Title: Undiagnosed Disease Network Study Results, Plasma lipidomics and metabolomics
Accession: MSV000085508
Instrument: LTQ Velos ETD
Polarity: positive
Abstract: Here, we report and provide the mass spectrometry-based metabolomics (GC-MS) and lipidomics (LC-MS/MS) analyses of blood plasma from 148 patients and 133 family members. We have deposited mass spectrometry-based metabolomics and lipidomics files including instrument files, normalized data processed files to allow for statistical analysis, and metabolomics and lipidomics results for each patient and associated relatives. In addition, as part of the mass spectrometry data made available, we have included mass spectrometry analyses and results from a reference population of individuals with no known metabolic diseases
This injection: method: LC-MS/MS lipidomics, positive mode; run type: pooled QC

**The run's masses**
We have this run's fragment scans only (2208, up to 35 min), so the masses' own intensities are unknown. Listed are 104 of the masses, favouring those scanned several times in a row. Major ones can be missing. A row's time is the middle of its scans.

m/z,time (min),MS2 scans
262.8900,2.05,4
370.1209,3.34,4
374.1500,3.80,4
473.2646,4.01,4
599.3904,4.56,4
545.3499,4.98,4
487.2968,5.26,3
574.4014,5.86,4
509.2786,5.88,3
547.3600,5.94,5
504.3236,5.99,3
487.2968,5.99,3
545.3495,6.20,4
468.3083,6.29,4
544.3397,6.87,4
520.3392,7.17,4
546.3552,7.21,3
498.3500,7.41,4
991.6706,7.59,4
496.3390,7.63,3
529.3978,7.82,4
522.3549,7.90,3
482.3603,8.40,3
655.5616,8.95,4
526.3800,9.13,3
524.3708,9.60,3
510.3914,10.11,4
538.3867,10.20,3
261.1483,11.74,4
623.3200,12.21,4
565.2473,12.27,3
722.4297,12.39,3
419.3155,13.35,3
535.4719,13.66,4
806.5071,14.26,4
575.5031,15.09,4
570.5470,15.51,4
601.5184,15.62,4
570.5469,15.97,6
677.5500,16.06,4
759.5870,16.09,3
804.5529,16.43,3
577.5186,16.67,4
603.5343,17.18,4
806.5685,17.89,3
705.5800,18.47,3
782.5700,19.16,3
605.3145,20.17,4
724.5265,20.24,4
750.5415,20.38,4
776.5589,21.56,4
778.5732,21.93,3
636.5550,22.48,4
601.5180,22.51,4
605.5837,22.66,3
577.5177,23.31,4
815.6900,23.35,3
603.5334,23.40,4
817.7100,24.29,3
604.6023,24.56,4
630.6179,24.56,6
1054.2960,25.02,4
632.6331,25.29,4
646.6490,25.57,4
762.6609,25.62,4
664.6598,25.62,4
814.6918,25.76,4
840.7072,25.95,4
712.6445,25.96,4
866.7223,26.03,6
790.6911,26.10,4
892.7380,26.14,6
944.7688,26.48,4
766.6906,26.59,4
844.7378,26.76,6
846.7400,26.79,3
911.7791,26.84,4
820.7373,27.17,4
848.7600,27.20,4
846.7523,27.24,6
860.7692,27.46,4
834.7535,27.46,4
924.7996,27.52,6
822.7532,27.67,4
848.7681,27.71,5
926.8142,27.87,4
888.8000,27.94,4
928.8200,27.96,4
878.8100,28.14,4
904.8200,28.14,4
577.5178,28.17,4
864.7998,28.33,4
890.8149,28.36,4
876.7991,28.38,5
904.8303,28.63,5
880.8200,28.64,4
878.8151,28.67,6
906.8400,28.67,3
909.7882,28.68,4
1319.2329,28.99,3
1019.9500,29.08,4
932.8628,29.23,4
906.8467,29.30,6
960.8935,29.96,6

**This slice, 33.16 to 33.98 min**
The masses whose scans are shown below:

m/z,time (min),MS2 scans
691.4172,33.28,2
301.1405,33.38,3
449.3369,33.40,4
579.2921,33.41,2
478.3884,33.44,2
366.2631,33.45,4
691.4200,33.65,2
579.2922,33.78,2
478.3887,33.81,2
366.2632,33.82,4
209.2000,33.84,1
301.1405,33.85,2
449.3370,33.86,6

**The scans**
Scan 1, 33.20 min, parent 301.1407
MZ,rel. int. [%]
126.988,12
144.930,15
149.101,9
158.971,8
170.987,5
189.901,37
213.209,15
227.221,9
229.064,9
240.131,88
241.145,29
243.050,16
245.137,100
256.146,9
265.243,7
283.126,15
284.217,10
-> Ion formula probably C16H22NaO4+. This scan alone may not settle the call.

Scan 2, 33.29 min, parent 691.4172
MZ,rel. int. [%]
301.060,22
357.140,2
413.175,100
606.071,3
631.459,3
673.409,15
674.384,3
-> Ion formula probably C40H60NaO8+. This scan alone may not settle the call. Much of the strong signal is not assigned to this ion.

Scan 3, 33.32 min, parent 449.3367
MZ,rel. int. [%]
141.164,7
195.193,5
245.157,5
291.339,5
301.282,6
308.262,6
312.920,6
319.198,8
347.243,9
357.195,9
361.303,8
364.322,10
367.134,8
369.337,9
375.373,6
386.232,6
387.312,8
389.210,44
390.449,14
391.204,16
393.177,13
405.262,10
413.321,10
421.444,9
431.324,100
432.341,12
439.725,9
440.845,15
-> Ion formula probably C26H45N2O4+.

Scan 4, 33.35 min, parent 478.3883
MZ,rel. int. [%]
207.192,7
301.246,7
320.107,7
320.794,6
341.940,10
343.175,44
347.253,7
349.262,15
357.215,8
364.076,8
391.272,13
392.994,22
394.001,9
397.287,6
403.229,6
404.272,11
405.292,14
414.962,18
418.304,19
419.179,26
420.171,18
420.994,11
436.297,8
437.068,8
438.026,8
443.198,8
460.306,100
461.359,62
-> Ion formula probably C29H52NO4+. This scan alone may not settle the call. Much of the strong signal is not assigned to this ion.

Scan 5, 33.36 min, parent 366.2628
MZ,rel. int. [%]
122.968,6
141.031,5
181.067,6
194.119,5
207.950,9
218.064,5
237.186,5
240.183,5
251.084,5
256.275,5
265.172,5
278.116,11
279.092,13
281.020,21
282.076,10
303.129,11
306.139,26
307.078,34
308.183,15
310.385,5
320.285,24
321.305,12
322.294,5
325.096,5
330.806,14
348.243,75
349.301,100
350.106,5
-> Ion formula probably C21H36NO4+. Much of the strong signal is not assigned to this ion.

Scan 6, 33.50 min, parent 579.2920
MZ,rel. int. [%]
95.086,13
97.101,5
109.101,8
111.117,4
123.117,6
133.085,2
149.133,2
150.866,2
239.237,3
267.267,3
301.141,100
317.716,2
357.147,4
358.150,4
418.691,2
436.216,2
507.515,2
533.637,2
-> Ion formula probably C32H44NaO8+.
Fragment ions:
95.086: C7H11+
97.101: C7H13+
109.101: C8H13+
123.117: C9H15+
301.141: C16H22NaO4+

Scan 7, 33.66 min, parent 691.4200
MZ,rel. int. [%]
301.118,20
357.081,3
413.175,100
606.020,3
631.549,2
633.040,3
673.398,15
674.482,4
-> Ion formula probably C40H60NaO8+. This scan alone may not settle the call. Much of the strong signal is not assigned to this ion.

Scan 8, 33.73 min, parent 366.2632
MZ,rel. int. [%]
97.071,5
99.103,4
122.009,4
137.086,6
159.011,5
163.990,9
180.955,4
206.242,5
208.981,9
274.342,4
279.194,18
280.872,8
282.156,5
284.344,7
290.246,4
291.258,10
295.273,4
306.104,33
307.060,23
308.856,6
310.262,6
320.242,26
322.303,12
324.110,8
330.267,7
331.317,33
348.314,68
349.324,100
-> Ion formula probably C21H36NO4+. Much of the strong signal is not assigned to this ion.

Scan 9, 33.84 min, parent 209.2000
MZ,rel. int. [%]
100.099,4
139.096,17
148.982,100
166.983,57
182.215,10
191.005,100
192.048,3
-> Likely siloxane background ion. This scan alone may not settle the call.

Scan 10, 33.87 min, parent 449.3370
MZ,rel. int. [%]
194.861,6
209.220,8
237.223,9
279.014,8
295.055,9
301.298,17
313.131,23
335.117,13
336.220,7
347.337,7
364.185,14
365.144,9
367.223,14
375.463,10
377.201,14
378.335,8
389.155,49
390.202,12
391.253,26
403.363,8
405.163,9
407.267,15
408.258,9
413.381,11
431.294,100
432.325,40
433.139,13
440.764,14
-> Ion formula probably C26H45N2O4+. This scan alone may not settle the call. Much of the strong signal is not assigned to this ion.

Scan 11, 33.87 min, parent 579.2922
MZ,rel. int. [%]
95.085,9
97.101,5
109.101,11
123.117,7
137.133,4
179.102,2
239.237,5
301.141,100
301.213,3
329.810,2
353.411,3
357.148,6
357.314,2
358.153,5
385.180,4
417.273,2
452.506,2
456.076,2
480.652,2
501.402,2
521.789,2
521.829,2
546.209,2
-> Ion formula probably C32H44NaO8+.
Fragment ions:
95.085: C7H11+
97.101: C7H13+
109.101: C8H13+
123.117: C9H15+
137.133: C10H17+
239.237: C16H31O+
301.141: C16H22NaO4+

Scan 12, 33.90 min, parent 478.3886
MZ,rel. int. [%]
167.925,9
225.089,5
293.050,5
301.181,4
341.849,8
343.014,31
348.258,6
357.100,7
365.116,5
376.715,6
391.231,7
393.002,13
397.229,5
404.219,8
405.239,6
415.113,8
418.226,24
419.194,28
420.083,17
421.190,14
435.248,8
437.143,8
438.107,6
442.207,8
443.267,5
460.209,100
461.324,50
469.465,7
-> Ion formula probably C29H52NO4+. Much of the strong signal is not assigned to this ion.

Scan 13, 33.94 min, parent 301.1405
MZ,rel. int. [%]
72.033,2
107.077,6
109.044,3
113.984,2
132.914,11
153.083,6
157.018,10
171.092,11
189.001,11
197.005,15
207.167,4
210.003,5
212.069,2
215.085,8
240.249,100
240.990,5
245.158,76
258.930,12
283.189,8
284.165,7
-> Ion formula probably C16H22NaO4+. This scan alone may not settle the call. Much of the strong signal is not assigned to this ion.

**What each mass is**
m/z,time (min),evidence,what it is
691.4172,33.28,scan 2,tentatively C40H60NaO8+ (the spectrum may be mixed)
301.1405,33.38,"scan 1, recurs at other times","tentatively C16H22NaO4+ (perhaps background, or a peak's tail)"
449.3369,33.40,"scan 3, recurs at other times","tentatively C26H45N2O4+ (perhaps background, or a peak's tail)"
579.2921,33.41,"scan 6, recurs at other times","tentatively C32H44NaO8+ (perhaps background, or a peak's tail)"
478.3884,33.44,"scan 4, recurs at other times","tentatively C29H52NO4+ (the spectrum may be mixed) (perhaps background, or a peak's tail)"
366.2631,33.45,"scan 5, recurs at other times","tentatively C21H36NO4+ (the spectrum may be mixed) (perhaps background, or a peak's tail)"
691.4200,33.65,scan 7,tentatively C40H60NaO8+ (the spectrum may be mixed)
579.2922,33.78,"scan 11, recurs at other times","tentatively C32H44NaO8+ (perhaps background, or a peak's tail)"
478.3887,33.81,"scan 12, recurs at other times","tentatively C29H52NO4+ (the spectrum may be mixed) (perhaps background, or a peak's tail)"
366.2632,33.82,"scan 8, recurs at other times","tentatively C21H36NO4+ (the spectrum may be mixed) (perhaps background, or a peak's tail)"
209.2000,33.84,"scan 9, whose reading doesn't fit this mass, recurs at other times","not assigned (perhaps background, or a peak's tail)"
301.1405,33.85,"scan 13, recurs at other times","tentatively C16H22NaO4+ (the spectrum may be mixed) (perhaps background, or a peak's tail)"
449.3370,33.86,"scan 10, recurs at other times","tentatively C26H45N2O4+ (the spectrum may be mixed) (perhaps background, or a peak's tail)"